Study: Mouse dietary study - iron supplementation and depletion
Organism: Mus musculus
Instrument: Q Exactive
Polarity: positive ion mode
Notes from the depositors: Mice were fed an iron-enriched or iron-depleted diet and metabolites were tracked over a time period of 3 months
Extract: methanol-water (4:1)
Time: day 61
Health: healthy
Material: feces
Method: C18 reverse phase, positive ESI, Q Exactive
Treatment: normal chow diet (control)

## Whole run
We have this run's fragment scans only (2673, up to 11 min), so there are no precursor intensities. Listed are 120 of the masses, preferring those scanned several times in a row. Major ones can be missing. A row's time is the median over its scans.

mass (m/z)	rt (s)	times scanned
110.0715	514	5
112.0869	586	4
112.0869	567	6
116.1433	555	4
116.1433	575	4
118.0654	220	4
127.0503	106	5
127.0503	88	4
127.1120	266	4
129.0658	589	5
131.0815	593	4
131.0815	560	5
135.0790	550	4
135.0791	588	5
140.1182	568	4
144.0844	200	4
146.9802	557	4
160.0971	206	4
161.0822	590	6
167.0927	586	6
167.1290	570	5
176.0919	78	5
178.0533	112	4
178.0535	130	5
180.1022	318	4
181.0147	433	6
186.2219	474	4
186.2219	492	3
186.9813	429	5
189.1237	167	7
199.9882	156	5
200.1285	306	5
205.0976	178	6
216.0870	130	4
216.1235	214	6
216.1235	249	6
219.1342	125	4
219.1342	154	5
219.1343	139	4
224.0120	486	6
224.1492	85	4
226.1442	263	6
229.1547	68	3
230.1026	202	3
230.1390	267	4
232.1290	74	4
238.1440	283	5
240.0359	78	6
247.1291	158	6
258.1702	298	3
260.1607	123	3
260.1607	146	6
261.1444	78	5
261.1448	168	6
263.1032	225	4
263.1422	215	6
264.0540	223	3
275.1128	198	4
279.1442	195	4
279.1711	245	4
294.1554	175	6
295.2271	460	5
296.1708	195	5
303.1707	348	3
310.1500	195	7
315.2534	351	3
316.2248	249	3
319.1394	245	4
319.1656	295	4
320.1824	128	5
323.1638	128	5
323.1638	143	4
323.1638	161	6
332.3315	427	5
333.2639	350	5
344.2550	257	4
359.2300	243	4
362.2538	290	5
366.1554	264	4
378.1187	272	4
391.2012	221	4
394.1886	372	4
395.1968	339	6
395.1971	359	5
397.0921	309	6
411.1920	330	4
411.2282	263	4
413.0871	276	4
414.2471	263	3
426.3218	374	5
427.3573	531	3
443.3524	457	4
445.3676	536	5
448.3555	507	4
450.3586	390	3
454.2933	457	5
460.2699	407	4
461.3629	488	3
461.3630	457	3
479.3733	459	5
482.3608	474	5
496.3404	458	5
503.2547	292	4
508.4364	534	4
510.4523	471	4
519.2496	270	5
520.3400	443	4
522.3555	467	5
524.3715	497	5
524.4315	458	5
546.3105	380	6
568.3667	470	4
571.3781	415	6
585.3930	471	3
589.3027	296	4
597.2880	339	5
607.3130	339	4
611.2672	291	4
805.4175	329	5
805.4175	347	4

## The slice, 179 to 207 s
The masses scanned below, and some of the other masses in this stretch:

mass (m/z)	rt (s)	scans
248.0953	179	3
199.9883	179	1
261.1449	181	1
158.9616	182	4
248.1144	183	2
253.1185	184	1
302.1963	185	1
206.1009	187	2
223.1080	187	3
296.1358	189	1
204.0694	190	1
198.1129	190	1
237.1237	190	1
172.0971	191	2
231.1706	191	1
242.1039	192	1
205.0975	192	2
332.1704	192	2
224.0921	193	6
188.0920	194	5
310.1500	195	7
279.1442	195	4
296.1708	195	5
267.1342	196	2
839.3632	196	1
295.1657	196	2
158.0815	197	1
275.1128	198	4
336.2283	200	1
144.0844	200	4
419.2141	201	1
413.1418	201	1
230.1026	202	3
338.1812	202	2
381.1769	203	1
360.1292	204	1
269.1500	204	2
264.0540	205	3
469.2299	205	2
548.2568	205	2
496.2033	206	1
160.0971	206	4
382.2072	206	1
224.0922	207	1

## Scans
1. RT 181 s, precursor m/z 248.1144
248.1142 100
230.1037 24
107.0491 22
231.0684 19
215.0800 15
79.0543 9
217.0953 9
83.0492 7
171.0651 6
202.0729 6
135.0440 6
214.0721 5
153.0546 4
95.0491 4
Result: C11H14N5O2+; most likely C11H13N5O2 as [M+H]+. No structure assigned. This scan alone may not settle the call.
Peaks:
  79.0543: C6H7+ (loss of C5H7N5O2)
  83.0492: C5H7O+ (loss of C6H7N5O)
  95.0491: C6H7O+ (loss of C5H7N5O)
  107.0491: C7H7O+ (loss of C4H7N5O)
  135.0440: C8H7O2+ (loss of C3H7N5)
  202.0729: C9H8N5O+ (loss of C2H6O)
  214.0721: C10H8N5O+
  215.0800: C10H9N5O+•
  217.0953: C10H11N5O+•
  230.1037: C11H12N5O+ (loss of H2O)
  248.1142: C11H14N5O2+ (precursor)
Possible structures for C11H13N5O2 [M+H]+ (probability):
  0.12 CC(CO)c1cn2c3nc[nH]c3c(=O)n(C)c2n1 (in silico)
  0.88 something else

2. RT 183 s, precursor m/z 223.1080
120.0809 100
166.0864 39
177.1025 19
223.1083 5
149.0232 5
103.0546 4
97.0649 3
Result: [M+H]+ of C11H14N2O3: Glycyl-phenylalanine, NCC(=O)NC(Cc1ccccc1)C(=O)O, or an isomer much like it. Likely class: Carboxylic acids and derivatives.
Peaks:
  120.0809: C8H10N+ (loss of C3H5NO3)
  149.0232: C8H5O3+ (loss of C3H10N2)
  166.0864: C9H12NO2+ (loss of C2H3NO)
  177.1025: C10H13N2O+ (loss of CH2O2)
  223.1083: C11H15N2O3+ (precursor)

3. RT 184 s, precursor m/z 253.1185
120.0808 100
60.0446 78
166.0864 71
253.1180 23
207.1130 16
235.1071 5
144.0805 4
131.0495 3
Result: Level 3: C12H16N2O4 | [M+H]+ | Ser-phe or isomer | C(O)C(N)C(=O)NC(Cc1ccccc1)C(=O)O. Belongs to Organic acids and derivatives / Carboxylic acids and derivatives.
Peaks:
  60.0446: C2H6NO+ (loss of C10H11NO3)
  120.0808: C8H10N+ (loss of C4H7NO4)
  131.0495: C9H7O+ (loss of C3H10N2O3)
  144.0805: C10H10N+ (loss of C2H7NO4)
  166.0864: C9H12NO2+ (loss of C3H5NO2)
  207.1130: C11H15N2O2+ (loss of CH2O2)
  235.1071: C12H15N2O3+ (loss of H2O)
  253.1180: C12H17N2O4+ (precursor)

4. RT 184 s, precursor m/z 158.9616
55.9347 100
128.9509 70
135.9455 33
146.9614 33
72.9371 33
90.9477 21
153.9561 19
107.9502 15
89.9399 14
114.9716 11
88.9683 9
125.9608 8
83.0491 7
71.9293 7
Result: Likely salt cluster ion.

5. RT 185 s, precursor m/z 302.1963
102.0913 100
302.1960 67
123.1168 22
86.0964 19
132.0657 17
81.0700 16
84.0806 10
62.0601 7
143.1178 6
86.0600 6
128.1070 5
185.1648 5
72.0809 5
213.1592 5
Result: Ion formula probably C15H28NO5+.
Peaks:
  62.0601: C2H8NO+
  72.0809: C4H10N+
  81.0700: C6H9+
  84.0806: C5H10N+
  86.0600: C4H8NO+
  86.0964: C5H12N+
  102.0913: C5H12NO+
  123.1168: C9H15+ (loss of C6H13NO5)
  128.1070: C7H14NO+ (loss of C8H14O4)
  132.0657: C5H10NO3+ (loss of C10H18O2)
  302.1960: C15H28NO5+ (precursor)
Possible structures for C15H27NO5 [M+H]+ (probability):
  0.18 CC1(C)CC(OC(=O)CCC(=O)O)CC(C)(C)N1CCO
  0.05 CCON1C(C)(C)CC(OC(=O)CCC(=O)O)CC1(C)C
  0.77 something else

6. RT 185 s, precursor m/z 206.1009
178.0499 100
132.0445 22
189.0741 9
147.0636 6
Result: Composition C11H13N2O2+; not identified further. What was isolated is the M+1 isotope of that ion.

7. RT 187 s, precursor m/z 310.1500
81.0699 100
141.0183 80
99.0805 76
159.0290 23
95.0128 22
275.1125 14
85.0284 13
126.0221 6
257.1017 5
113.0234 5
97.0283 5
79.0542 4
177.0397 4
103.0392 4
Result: C12H24NO8+; most likely C12H20O8 as [M+NH4]+. No structure assigned.
Peaks:
  79.0542: C6H7+
  81.0699: C6H9+
  85.0284: C4H5O2+
  95.0128: C5H3O2+
  97.0283: C5H5O2+
  99.0805: C6H11O+
  113.0234: C5H5O3+
  141.0183: C6H5O4+
  159.0290: C6H7O5+
  177.0397: C6H9O6+ (loss of C6H15NO2)
  257.1017: C12H17O6+ (loss of 2 H2O + NH3)
  275.1125: C12H19O7+ (loss of H2O + NH3)
Possible structures for C12H20O8 [M+NH4]+ (probability):
  0.10 O=C(O)C1OC(OC2CCCCC2O)C(O)C(O)C1O
  0.04 O=C(O)C1OC(OC2CCC(O)CC2)C(O)C(O)C1O (in silico)
  0.86 something else

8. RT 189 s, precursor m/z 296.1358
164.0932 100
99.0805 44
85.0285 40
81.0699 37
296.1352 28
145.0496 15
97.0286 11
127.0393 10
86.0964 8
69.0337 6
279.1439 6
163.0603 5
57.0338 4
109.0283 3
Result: C12H18N5O4+; most likely C12H17N5O4 as [M+H]+. No structure assigned.
Peaks:
  69.0337: C4H5O+
  81.0699: C6H9+
  85.0285: C4H5O2+
  86.0964: C5H12N+
  97.0286: C5H5O2+ (loss of C7H13N5O2)
  99.0805: C6H11O+ (loss of C6H7N5O3)
  127.0393: C6H7O3+ (loss of C6H11N5O)
  145.0496: C6H9O4+ (loss of C6H9N5)
  164.0932: C7H10N5+ (loss of C5H8O4)
  296.1352: C12H18N5O4+ (precursor)
Possible structures for C12H17N5O4 [M+H]+ (probability):
  0.33 N6,N6-Dimethyladenosine, CN(C)c1ncnc2c1ncn2C1OC(CO)C(O)C1O
  0.67 something else

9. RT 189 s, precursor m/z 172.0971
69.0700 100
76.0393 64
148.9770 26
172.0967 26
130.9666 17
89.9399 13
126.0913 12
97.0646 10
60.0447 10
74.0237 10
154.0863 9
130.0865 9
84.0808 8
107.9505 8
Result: Composition C8H14NO3+; not identified further. Likely class: Carboxylic acids and derivatives.
Peaks:
  60.0447: C2H6NO+ (loss of C6H8O2)
  69.0700: C5H9+ (loss of C3H5NO3)
  74.0237: C2H4NO2+ (loss of C6H10O)
  76.0393: C2H6NO2+ (loss of C6H8O)
  84.0808: C5H10N+ (loss of C3H4O3)
  97.0646: C6H9O+ (loss of C2H5NO2)
  126.0913: C7H12NO+ (loss of CH2O2)
  130.0865: C6H12NO2+ (loss of C2H2O)
  154.0863: C8H12NO2+ (loss of H2O)
  172.0967: C8H14NO3+ (precursor)

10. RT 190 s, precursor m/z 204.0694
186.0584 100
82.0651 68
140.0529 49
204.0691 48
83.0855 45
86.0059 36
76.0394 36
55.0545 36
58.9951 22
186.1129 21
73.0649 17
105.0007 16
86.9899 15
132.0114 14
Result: Ion formula probably C8H14NO3S+.
Peaks:
  55.0545: C4H7+ (loss of C4H7NO3S)
  58.9951: C2H3S+ (loss of C6H11NO3)
  73.0649: C4H9O+ (loss of C4H5NO2S)
  76.0394: C2H6NO2+ (loss of C6H8OS)
  82.0651: C5H8N+ (loss of C3H6O3S)
  83.0855: C6H11+ (loss of C2H3NO3S)
  86.0059: C3H4NS+ (loss of C5H10O3)
  86.9899: C3H3OS+ (loss of C5H11NO2)
  105.0007: C3H5O2S+ (loss of C5H9NO)
  132.0114: C4H6NO2S+ (loss of C4H8O)
  140.0529: C7H10NS+ (loss of CH2O2 + H2O)
  186.0584: C8H12NO2S+ (loss of H2O)
  204.0691: C8H14NO3S+ (precursor)

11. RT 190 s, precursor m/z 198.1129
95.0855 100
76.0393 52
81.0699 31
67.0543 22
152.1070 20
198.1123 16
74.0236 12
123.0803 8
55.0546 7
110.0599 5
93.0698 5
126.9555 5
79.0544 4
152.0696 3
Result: Composition C10H16NO3+; not identified further. Likely class: Carboxylic acids and derivatives.
Peaks:
  55.0546: C4H7+ (loss of C6H9NO3)
  67.0543: C5H7+ (loss of C5H9NO3)
  74.0236: C2H4NO2+ (loss of C8H12O)
  76.0393: C2H6NO2+ (loss of C8H10O)
  79.0544: C6H7+ (loss of C4H9NO3)
  81.0699: C6H9+ (loss of C4H7NO3)
  93.0698: C7H9+ (loss of C3H7NO3)
  95.0855: C7H11+ (loss of C3H5NO3)
  110.0599: C6H8NO+ (loss of C4H8O2)
  123.0803: C8H11O+ (loss of C2H5NO2)
  152.1070: C9H14NO+ (loss of CH2O2)
  198.1123: C10H16NO3+ (precursor)

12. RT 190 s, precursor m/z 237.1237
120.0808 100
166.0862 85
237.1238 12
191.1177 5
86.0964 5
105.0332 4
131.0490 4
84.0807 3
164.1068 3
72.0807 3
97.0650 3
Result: C12H17N2O3+; most likely C12H16N2O3 as [M+H]+. No structure assigned. Likely class: Carboxylic acids and derivatives.
Peaks:
  86.0964: C5H12N+ (loss of C7H5NO3)
  105.0332: C7H5O+ (loss of C5H12N2O2)
  120.0808: C8H10N+ (loss of C4H7NO3)
  166.0862: C9H12NO2+ (loss of C3H5NO)
  191.1177: C11H15N2O+ (loss of CH2O2)
  237.1238: C12H17N2O3+ (precursor)
Possible structures for C12H16N2O3 [M+H]+ (probability):
  0.30 Ala-phe, CC(N)C(=O)NC(Cc1ccccc1)C(=O)O
  0.70 something else

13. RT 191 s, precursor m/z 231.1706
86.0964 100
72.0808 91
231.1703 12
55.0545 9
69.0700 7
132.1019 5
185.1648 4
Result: [M+H]+ of C11H22N2O3; a weak lead is ValylIsoleucine, CCC(C)C(NC(=O)C(N)C(C)C)C(=O)O or something close to it. Likely class: Carboxylic acids and derivatives.
Peaks:
  55.0545: C4H7+ (loss of C7H16N2O3)
  69.0700: C5H9+ (loss of C6H14N2O3)
  72.0808: C4H10N+ (loss of C7H13NO3)
  86.0964: C5H12N+ (loss of C6H11NO3)
  132.1019: C6H14NO2+ (loss of C5H9NO)
  231.1703: C11H23N2O3+ (precursor)

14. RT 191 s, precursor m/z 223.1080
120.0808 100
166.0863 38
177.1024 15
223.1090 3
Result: [M+H]+ of Glycyl-L-phenylalanine (C11H14N2O3); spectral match. NCC(=O)NC(Cc1ccccc1)C(=O)O. Belongs to Organic acids and derivatives > Carboxylic acids and derivatives.
Peaks:
  120.0808: C8H10N+ phenylalanine immonium
  166.0863: C9H12NO2+ from *NC(Cc1ccccc1)C(=O)O
  177.1024: C10H13N2O+ (loss of CH2O2)
  223.1090: C11H15N2O3+ (precursor)

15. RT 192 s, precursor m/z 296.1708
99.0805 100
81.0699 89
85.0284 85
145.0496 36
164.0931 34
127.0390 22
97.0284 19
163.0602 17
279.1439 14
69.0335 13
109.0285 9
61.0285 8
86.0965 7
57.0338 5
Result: Composition C12H26NO7+; not identified further. Likely class: Organooxygen compounds.
Peaks:
  57.0338: C3H5O+
  61.0285: C2H5O2+
  69.0335: C4H5O+
  81.0699: C6H9+
  85.0284: C4H5O2+
  97.0284: C5H5O2+
  99.0805: C6H11O+ (loss of C6H15NO6)
  109.0285: C6H5O2+
  127.0390: C6H7O3+
  145.0496: C6H9O4+
  163.0602: C6H11O5+ (loss of C6H15NO2)
  279.1439: C12H23O7+ (loss of NH3)

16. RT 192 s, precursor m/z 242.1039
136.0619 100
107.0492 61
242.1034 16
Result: C12H12N5O+; most likely C12H11N5O as [M+H]+. No structure assigned. Likely class: Imidazopyrimidines.
Peaks:
  107.0492: C7H7O+ (loss of C5H5N5)
  136.0619: C5H6N5+ (loss of C7H6O)
  242.1034: C12H12N5O+ (precursor)

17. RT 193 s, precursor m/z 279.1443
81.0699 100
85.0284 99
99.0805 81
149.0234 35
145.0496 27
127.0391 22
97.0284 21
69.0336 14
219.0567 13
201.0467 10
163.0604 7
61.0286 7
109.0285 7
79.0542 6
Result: C12H23O7+; most likely C12H22O7 as [M+H]+. No structure assigned. Likely class: Organooxygen compounds.
Peaks:
  61.0286: C2H5O2+
  69.0336: C4H5O+
  79.0542: C6H7+
  81.0699: C6H9+ (loss of C6H14O7)
  85.0284: C4H5O2+ (loss of C8H18O5)
  97.0284: C5H5O2+
  99.0805: C6H11O+ (loss of C6H12O6)
  109.0285: C6H5O2+
  127.0391: C6H7O3+
  145.0496: C6H9O4+ (loss of C6H14O3)
  149.0234: C8H5O3+
  163.0604: C6H11O5+ (loss of C6H12O2)
Possible structures for C12H22O7 [M+H]+ (probability):
  0.14 OCC1OC(OC2CCC(O)CC2)C(O)C(O)C1O
  0.09 OCC1OC(OC2CCCCC2O)C(O)C(O)C1O (in silico)
  0.77 something else

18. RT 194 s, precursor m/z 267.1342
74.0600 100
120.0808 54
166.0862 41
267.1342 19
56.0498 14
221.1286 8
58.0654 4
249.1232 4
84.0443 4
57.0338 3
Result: C13H18N2O4, seen as [M+H]+. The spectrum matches H-Thr-Phe-OH, CC(O)C(N)C(=O)NC(Cc1ccccc1)C(=O)O (MSI level 2). Class: Carboxylic acids and derivatives.
Peaks:
  56.0498: C3H6N+
  57.0338: C3H5O+
  58.0654: C3H8N+
  74.0600: C3H8NO+ (loss of C10H11NO3)
  84.0443: C4H6NO+ (loss of C9H13NO3)
  120.0808: C8H10N+ phenylalanine immonium
  166.0862: C9H12NO2+ from *NC(Cc1ccccc1)C(=O)O
  221.1286: C12H17N2O2+ (loss of CH2O2)
  249.1232: C13H17N2O3+ (loss of H2O)
  267.1342: C13H19N2O4+ (precursor)

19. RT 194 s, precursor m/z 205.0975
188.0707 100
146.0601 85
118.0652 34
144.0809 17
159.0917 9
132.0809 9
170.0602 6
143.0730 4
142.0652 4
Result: C11H12N2O2, seen as [M+H]+. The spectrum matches Tryptophan, NC(Cc1c[nH]c2ccccc12)C(=O)O (MSI level 2). Ambiguous: O=C(O)CNCc1c[nH]c2ccccc12 fits too. Compound class: Organoheterocyclic compounds > Indoles and derivatives.
Peaks:
  118.0652: C8H8N+ (loss of C3H5NO2)
  132.0809: C9H10N+ (loss of C2H3NO2)
  142.0652: C10H8N+ (loss of CH5NO2)
  144.0809: C10H10N+ (loss of CH3NO2)
  146.0601: C9H8NO+ (loss of C2H5NO)
  159.0917: C10H11N2+ (loss of CH2O2)
  170.0602: C11H8NO+ (loss of H2O + NH3)
  188.0707: C11H10NO2+ (loss of NH3)

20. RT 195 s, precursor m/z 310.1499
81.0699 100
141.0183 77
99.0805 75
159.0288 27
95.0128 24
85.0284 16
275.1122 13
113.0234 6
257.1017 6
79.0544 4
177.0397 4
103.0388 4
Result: C12H24NO8+; most likely C12H20O8 as [M+NH4]+. No structure assigned.
Peaks:
  79.0544: C6H7+
  81.0699: C6H9+
  85.0284: C4H5O2+
  95.0128: C5H3O2+
  99.0805: C6H11O+
  113.0234: C5H5O3+
  141.0183: C6H5O4+
  159.0288: C6H7O5+
  257.1017: C12H17O6+ (loss of 2 H2O + NH3)
  275.1122: C12H19O7+ (loss of H2O + NH3)
Possible structures for C12H20O8 [M+NH4]+ (probability):
  0.10 O=C(O)C1OC(OC2CCCCC2O)C(O)C(O)C1O
  0.04 O=C(O)C1OC(OC2CCC(O)CC2)C(O)C(O)C1O (in silico)
  0.86 something else

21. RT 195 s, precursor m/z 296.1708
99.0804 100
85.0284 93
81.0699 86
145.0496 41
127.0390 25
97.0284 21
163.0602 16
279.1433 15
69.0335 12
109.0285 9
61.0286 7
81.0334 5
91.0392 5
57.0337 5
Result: Comes out with scan 17, and the two masses fit one molecule, C12H22O7, as [M+H]+ there and [M+NH4]+ here. So this ion is probably C12H26NO7+.
Peaks:
  57.0337: C3H5O+
  61.0286: C2H5O2+
  69.0335: C4H5O+
  81.0334: C5H5O+
  81.0699: C6H9+
  85.0284: C4H5O2+
  91.0392: C3H7O3+
  97.0284: C5H5O2+
  99.0804: C6H11O+ (loss of C6H15NO6)
  109.0285: C6H5O2+
  127.0390: C6H7O3+
  145.0496: C6H9O4+
  163.0602: C6H11O5+ (loss of C6H15NO2)
  279.1433: C12H23O7+ (loss of NH3)
Possible structures for C12H22O7 [M+NH4]+ (probability):
  0.14 OCC1OC(OC2CCCCC2O)C(O)C(O)C1O (in silico)
  0.10 OCC1OC(OC2CCC(O)CC2)C(O)C(O)C1O
  0.76 something else

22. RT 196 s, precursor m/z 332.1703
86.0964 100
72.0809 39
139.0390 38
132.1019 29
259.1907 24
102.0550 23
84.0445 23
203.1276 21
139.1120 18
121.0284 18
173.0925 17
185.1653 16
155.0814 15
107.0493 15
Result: Ion formula probably C15H26NO7+.
Peaks:
  72.0809: C4H10N+
  84.0445: C4H6NO+
  86.0964: C5H12N+
  102.0550: C4H8NO2+
  107.0493: C7H7O+
  121.0284: C7H5O2+
  132.1019: C6H14NO2+
  139.0390: C7H7O3+ (loss of C8H19NO4)
  139.1120: C9H15O+ (loss of C6H11NO6)
  203.1276: C10H19O4+ (loss of C5H7NO3)
Possible structures for C15H25NO7 [M+H]+ (probability):
  0.20 O=C(O)CCCCCCCCC(=O)NC(CCC(=O)O)C(=O)O (in silico)
  0.80 something else

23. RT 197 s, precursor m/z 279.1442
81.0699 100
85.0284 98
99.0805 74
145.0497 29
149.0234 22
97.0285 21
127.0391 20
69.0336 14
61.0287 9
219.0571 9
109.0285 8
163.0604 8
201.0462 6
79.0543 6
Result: C12H23O7+; most likely C12H22O7 as [M+H]+. No structure assigned. Likely class: Organooxygen compounds.
Peaks:
  61.0287: C2H5O2+
  69.0336: C4H5O+
  79.0543: C6H7+
  81.0699: C6H9+ (loss of C6H14O7)
  85.0284: C4H5O2+ (loss of C8H18O5)
  97.0285: C5H5O2+
  99.0805: C6H11O+ (loss of C6H12O6)
  109.0285: C6H5O2+
  127.0391: C6H7O3+
  145.0497: C6H9O4+ (loss of C6H14O3)
  149.0234: C8H5O3+
  163.0604: C6H11O5+ (loss of C6H12O2)
Possible structures for C12H22O7 [M+H]+ (probability):
  0.14 OCC1OC(OC2CCC(O)CC2)C(O)C(O)C1O
  0.09 OCC1OC(OC2CCCCC2O)C(O)C(O)C1O (in silico)
  0.77 something else

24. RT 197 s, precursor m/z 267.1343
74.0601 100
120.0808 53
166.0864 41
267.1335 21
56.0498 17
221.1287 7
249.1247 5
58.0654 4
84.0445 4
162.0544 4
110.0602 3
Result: [M+H]+ of H-Thr-Phe-OH (C13H18N2O4); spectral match. NC(C(=O)NC(Cc1ccccc1)C(=O)O)C(C)O. (Carboxylic acids and derivatives).
Peaks:
  56.0498: C3H6N+
  58.0654: C3H8N+
  74.0601: C3H8NO+ (loss of C10H11NO3)
  84.0445: C4H6NO+ (loss of C9H13NO3)
  120.0808: C8H10N+ phenylalanine immonium
  166.0864: C9H12NO2+ from *NC(Cc1ccccc1)C(=O)O
  221.1287: C12H17N2O2+ (loss of CH2O2)
  267.1335: C13H19N2O4+ (precursor)

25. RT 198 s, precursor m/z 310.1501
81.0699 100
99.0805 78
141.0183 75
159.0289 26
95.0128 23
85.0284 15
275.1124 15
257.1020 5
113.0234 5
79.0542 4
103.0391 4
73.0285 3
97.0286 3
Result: C12H24NO8+; most likely C12H20O8 as [M+NH4]+. No structure assigned.
Peaks:
  79.0542: C6H7+
  81.0699: C6H9+
  85.0284: C4H5O2+
  95.0128: C5H3O2+
  99.0805: C6H11O+
  113.0234: C5H5O3+
  141.0183: C6H5O4+
  159.0289: C6H7O5+
  257.1020: C12H17O6+ (loss of 2 H2O + NH3)
  275.1124: C12H19O7+ (loss of H2O + NH3)
Possible structures for C12H20O8 [M+NH4]+ (probability):
  0.10 O=C(O)C1OC(OC2CCCCC2O)C(O)C(O)C1O
  0.04 O=C(O)C1OC(OC2CCC(O)CC2)C(O)C(O)C1O (in silico)
  0.86 something else

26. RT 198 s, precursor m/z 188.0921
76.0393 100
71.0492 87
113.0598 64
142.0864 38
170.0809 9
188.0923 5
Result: Composition C8H14NO4+; not identified further. Likely class: Carboxylic acids and derivatives.
Peaks:
  71.0492: C4H7O+ (loss of C4H7NO3)
  76.0393: C2H6NO2+ (loss of C6H8O2)
  113.0598: C6H9O2+ (loss of C2H5NO2)
  142.0864: C7H12NO2+ (loss of CH2O2)
  170.0809: C8H12NO3+ (loss of H2O)
  188.0923: C8H14NO4+ (precursor)
Possible structures for C8H13NO4 [M+H]+ (probability):
  0.08 CCCC(=O)CC(=O)NCC(=O)O (in silico)
  0.07 2-[[2-(oxolan-2-yl)acetyl]amino]acetic acid, O=C(O)CNC(=O)CC1CCCO1
  0.85 something else

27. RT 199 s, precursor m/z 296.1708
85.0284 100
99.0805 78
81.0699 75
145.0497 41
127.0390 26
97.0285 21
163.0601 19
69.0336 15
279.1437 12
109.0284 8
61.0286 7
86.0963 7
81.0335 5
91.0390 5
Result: Comes out with scan 17, and together they fit one molecule, C12H22O7, as [M+H]+ there and [M+NH4]+ here. So this ion is probably C12H26NO7+.
Peaks:
  61.0286: C2H5O2+
  69.0336: C4H5O+
  81.0335: C5H5O+
  81.0699: C6H9+
  85.0284: C4H5O2+
  91.0390: C3H7O3+
  97.0285: C5H5O2+
  99.0805: C6H11O+ (loss of C6H15NO6)
  109.0284: C6H5O2+
  127.0390: C6H7O3+
  145.0497: C6H9O4+
  163.0601: C6H11O5+ (loss of C6H15NO2)
  279.1437: C12H23O7+ (loss of NH3)

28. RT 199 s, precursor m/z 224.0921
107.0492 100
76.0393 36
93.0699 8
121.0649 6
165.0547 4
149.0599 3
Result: Composition C11H14NO4+; not identified further. Likely class: Carboxylic acids and derivatives.
Peaks:
  76.0393: C2H6NO2+ (loss of C9H8O2)
  93.0699: C7H9+ (loss of C4H5NO4)
  107.0492: C7H7O+ (loss of C4H7NO3)
  121.0649: C8H9O+ (loss of C3H5NO3)
  165.0547: C9H9O3+ (loss of C2H5NO)

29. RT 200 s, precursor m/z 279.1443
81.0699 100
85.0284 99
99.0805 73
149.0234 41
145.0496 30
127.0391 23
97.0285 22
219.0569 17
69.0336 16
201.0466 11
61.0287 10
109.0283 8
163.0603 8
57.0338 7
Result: C12H23O7+; most likely C12H22O7 as [M+H]+. No structure assigned. Likely class: Organooxygen compounds.
Peaks:
  57.0338: C3H5O+
  61.0287: C2H5O2+
  69.0336: C4H5O+
  81.0699: C6H9+ (loss of C6H14O7)
  85.0284: C4H5O2+ (loss of C8H18O5)
  97.0285: C5H5O2+
  99.0805: C6H11O+ (loss of C6H12O6)
  109.0283: C6H5O2+
  127.0391: C6H7O3+
  145.0496: C6H9O4+ (loss of C6H14O3)
  149.0234: C8H5O3+
  163.0603: C6H11O5+ (loss of C6H12O2)
Possible structures for C12H22O7 [M+H]+ (probability):
  0.14 OCC1OC(OC2CCC(O)CC2)C(O)C(O)C1O
  0.09 OCC1OC(OC2CCCCC2O)C(O)C(O)C1O (in silico)
  0.77 something else

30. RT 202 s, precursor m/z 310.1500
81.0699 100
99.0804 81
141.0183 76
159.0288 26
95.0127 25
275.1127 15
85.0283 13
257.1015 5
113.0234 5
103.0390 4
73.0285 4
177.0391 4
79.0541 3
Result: C12H24NO8+; most likely C12H20O8 as [M+NH4]+. No structure assigned.
Peaks:
  81.0699: C6H9+
  85.0283: C4H5O2+
  95.0127: C5H3O2+
  99.0804: C6H11O+
  113.0234: C5H5O3+
  141.0183: C6H5O4+
  159.0288: C6H7O5+
  257.1015: C12H17O6+ (loss of 2 H2O + NH3)
  275.1127: C12H19O7+ (loss of H2O + NH3)
Possible structures for C12H20O8 [M+NH4]+ (probability):
  0.10 O=C(O)C1OC(OC2CCCCC2O)C(O)C(O)C1O
  0.04 O=C(O)C1OC(OC2CCC(O)CC2)C(O)C(O)C1O (in silico)
  0.86 something else

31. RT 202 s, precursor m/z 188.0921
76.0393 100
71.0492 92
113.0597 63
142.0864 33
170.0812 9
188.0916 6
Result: Composition C8H14NO4+; not identified further. Likely class: Carboxylic acids and derivatives.
Peaks:
  71.0492: C4H7O+ (loss of C4H7NO3)
  76.0393: C2H6NO2+ (loss of C6H8O2)
  113.0597: C6H9O2+ (loss of C2H5NO2)
  142.0864: C7H12NO2+ (loss of CH2O2)
  170.0812: C8H12NO3+ (loss of H2O)
  188.0916: C8H14NO4+ (precursor)
Possible structures for C8H13NO4 [M+H]+ (probability):
  0.08 CCCC(=O)CC(=O)NCC(=O)O (in silico)
  0.07 2-[[2-(oxolan-2-yl)acetyl]amino]acetic acid, O=C(O)CNC(=O)CC1CCCO1
  0.85 something else

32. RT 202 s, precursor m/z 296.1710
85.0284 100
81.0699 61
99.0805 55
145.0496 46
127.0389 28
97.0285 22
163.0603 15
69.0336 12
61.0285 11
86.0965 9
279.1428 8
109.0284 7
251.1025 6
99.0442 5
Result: Comes out with scan 17, and together they fit one molecule, C12H22O7, as [M+H]+ there and [M+NH4]+ here. That would make the ion C12H26NO7+.
Peaks:
  61.0285: C2H5O2+
  69.0336: C4H5O+
  81.0699: C6H9+
  85.0284: C4H5O2+
  97.0285: C5H5O2+
  99.0442: C5H7O2+
  99.0805: C6H11O+ (loss of C6H15NO6)
  109.0284: C6H5O2+
  127.0389: C6H7O3+
  145.0496: C6H9O4+
  163.0603: C6H11O5+ (loss of C6H15NO2)
  279.1428: C12H23O7+ (loss of NH3)
Possible structures for C12H22O7 [M+NH4]+ (probability):
  0.07 OCC1OC(OC2CCC(O)CC2)C(O)C(O)C1O
  0.06 OCC1OC(OC2CCCCC2O)C(O)C(O)C1O (in silico)
  0.87 something else

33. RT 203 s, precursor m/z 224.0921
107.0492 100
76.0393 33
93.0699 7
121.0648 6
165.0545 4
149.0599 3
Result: Composition C11H14NO4+; not identified further. Likely class: Carboxylic acids and derivatives.
Peaks:
  76.0393: C2H6NO2+ (loss of C9H8O2)
  93.0699: C7H9+ (loss of C4H5NO4)
  107.0492: C7H7O+ (loss of C4H7NO3)
  121.0648: C8H9O+ (loss of C3H5NO3)

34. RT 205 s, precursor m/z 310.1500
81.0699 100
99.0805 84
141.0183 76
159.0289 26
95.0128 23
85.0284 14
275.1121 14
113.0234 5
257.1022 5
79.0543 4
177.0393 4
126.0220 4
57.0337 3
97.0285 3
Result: C12H24NO8+; most likely C12H20O8 as [M+NH4]+. No structure assigned.
Peaks:
  79.0543: C6H7+
  81.0699: C6H9+
  85.0284: C4H5O2+
  95.0128: C5H3O2+
  99.0805: C6H11O+
  113.0234: C5H5O3+
  141.0183: C6H5O4+
  159.0289: C6H7O5+
  257.1022: C12H17O6+ (loss of 2 H2O + NH3)
  275.1121: C12H19O7+ (loss of H2O + NH3)
Possible structures for C12H20O8 [M+NH4]+ (probability):
  0.10 O=C(O)C1OC(OC2CCCCC2O)C(O)C(O)C1O
  0.04 O=C(O)C1OC(OC2CCC(O)CC2)C(O)C(O)C1O (in silico)
  0.86 something else

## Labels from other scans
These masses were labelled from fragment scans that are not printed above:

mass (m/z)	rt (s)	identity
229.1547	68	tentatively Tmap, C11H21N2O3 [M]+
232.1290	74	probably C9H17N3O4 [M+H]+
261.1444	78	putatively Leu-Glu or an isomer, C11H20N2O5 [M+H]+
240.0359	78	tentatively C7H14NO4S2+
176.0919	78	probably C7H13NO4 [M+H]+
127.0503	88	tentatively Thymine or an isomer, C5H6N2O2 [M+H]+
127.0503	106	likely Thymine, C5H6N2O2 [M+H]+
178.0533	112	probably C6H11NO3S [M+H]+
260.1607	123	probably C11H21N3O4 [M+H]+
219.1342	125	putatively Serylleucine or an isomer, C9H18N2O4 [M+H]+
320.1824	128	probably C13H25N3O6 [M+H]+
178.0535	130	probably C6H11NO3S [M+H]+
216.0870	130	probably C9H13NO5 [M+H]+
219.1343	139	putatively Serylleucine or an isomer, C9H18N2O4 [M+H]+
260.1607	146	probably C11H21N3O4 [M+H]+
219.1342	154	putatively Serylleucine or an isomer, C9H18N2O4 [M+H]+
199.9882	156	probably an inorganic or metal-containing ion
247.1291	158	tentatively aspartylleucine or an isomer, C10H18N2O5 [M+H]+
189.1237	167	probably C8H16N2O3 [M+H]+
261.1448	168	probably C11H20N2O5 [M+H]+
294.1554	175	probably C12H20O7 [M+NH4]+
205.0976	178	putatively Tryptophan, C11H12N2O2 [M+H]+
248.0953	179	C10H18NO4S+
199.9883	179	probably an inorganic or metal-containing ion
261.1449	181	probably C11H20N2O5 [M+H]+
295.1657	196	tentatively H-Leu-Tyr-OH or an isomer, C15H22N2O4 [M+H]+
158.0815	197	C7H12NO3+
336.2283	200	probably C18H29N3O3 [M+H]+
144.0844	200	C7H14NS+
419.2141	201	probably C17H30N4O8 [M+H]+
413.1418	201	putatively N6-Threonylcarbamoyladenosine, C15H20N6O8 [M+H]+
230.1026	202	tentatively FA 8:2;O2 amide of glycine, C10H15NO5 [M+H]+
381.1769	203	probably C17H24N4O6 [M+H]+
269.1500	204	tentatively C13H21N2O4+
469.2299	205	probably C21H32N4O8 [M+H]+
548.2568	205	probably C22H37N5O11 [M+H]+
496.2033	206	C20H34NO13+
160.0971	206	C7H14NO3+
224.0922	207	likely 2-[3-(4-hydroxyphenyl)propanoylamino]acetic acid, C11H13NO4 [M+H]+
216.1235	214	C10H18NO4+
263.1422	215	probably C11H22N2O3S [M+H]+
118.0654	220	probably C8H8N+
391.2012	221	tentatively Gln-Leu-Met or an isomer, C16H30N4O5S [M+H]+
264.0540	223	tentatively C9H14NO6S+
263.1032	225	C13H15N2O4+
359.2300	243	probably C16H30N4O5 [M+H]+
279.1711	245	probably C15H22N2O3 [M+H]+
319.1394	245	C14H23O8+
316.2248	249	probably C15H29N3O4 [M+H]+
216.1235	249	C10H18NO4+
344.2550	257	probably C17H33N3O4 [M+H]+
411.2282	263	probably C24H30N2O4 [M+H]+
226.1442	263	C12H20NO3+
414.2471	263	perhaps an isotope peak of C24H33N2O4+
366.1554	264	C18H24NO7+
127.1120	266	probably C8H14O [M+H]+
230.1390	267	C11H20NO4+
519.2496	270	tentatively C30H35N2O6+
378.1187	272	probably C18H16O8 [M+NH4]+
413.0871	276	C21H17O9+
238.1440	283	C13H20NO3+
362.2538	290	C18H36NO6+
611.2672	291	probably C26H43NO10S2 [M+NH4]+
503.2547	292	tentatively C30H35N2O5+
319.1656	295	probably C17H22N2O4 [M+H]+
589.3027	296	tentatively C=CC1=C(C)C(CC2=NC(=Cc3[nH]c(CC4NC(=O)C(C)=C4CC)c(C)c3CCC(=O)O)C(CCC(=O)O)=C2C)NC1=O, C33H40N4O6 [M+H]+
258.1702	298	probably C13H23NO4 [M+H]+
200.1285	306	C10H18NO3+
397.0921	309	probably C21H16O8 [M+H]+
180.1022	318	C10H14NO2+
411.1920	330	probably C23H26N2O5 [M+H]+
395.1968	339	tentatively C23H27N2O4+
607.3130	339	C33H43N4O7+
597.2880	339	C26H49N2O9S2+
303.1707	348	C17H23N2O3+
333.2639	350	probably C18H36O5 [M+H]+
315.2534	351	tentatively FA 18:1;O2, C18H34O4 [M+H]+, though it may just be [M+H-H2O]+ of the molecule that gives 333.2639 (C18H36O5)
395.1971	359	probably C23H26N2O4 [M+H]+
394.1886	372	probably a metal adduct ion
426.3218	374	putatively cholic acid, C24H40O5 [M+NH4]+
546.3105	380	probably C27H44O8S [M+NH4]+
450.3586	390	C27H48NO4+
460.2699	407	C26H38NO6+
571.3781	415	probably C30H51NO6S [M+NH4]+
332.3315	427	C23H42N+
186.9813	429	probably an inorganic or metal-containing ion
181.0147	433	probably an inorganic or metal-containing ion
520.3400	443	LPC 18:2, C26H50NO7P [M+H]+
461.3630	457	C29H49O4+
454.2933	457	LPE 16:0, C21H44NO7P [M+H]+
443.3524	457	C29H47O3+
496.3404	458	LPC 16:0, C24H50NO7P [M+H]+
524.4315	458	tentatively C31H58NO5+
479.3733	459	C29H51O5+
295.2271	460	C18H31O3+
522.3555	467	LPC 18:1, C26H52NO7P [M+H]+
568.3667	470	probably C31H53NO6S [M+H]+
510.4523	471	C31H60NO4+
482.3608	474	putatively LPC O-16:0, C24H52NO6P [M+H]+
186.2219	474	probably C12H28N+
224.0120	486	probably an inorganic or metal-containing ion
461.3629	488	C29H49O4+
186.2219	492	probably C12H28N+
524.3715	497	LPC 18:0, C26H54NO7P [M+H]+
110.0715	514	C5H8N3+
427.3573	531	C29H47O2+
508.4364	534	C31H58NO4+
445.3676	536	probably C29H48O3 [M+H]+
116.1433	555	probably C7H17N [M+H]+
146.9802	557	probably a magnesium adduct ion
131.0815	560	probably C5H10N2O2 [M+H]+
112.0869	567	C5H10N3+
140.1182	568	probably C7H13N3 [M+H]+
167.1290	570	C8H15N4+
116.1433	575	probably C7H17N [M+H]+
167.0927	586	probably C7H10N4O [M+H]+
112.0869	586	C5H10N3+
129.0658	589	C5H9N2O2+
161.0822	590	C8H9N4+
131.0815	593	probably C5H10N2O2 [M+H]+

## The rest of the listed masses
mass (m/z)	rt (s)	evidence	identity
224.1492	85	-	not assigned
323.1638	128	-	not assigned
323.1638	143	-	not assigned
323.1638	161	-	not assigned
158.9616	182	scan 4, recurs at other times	probably a salt cluster ion (perhaps background, or a peak's tail)
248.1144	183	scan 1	probably C11H13N5O2 [M+H]+
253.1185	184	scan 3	tentatively Ser-phe or an isomer, C12H16N2O4 [M+H]+
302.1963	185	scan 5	tentatively C15H28NO5+
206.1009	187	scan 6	perhaps an isotope peak of C11H13N2O2+
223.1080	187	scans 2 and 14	Glycyl-phenylalanine or an isomer, C11H14N2O3 [M+H]+
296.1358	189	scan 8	probably C12H17N5O4 [M+H]+
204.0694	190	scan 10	tentatively C8H14NO3S+
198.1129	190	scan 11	C10H16NO3+
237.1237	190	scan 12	probably C12H16N2O3 [M+H]+
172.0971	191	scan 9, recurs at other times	C8H14NO3+ (perhaps background, or a peak's tail)
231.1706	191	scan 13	tentatively ValylIsoleucine or an isomer, C11H22N2O3 [M+H]+
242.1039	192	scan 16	probably C12H11N5O [M+H]+
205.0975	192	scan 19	putatively Tryptophan or an isomer, C11H12N2O2 [M+H]+
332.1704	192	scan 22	tentatively C15H26NO7+
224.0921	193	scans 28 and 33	C11H14NO4+
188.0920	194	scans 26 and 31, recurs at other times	C8H14NO4+ (perhaps background, or a peak's tail)
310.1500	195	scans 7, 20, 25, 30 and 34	probably C12H20O8 [M+NH4]+
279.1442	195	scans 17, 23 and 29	probably C12H22O7 [M+H]+
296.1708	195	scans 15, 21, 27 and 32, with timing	probably [M+NH4]+ of the molecule that gives 279.1442 (C12H22O7)
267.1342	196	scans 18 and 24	putatively H-Thr-Phe-OH, C13H18N2O4 [M+H]+
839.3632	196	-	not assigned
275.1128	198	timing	probably [M+H-H2O]+ of the molecule that gives 310.1500 (C12H20O8)
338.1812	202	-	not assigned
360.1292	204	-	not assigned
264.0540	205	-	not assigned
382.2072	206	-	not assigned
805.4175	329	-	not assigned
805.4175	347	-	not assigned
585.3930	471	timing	probably [M+NH4]+ of the molecule that gives 568.3667 (C31H53NO6S)
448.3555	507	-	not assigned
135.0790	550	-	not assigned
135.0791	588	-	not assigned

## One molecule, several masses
- At 195 s, 2 masses probably come from one molecule, C12H20O8: 310.1500 [M+NH4]+ and 275.1128 [M+H-H2O]+.
- At 195 s, 2 masses probably come from one molecule, C12H22O7: 279.1442 [M+H]+ and 296.1708 [M+NH4]+.
- At 470 s, 2 masses probably come from one molecule, C31H53NO6S: 568.3667 [M+H]+ and 585.3930 [M+NH4]+.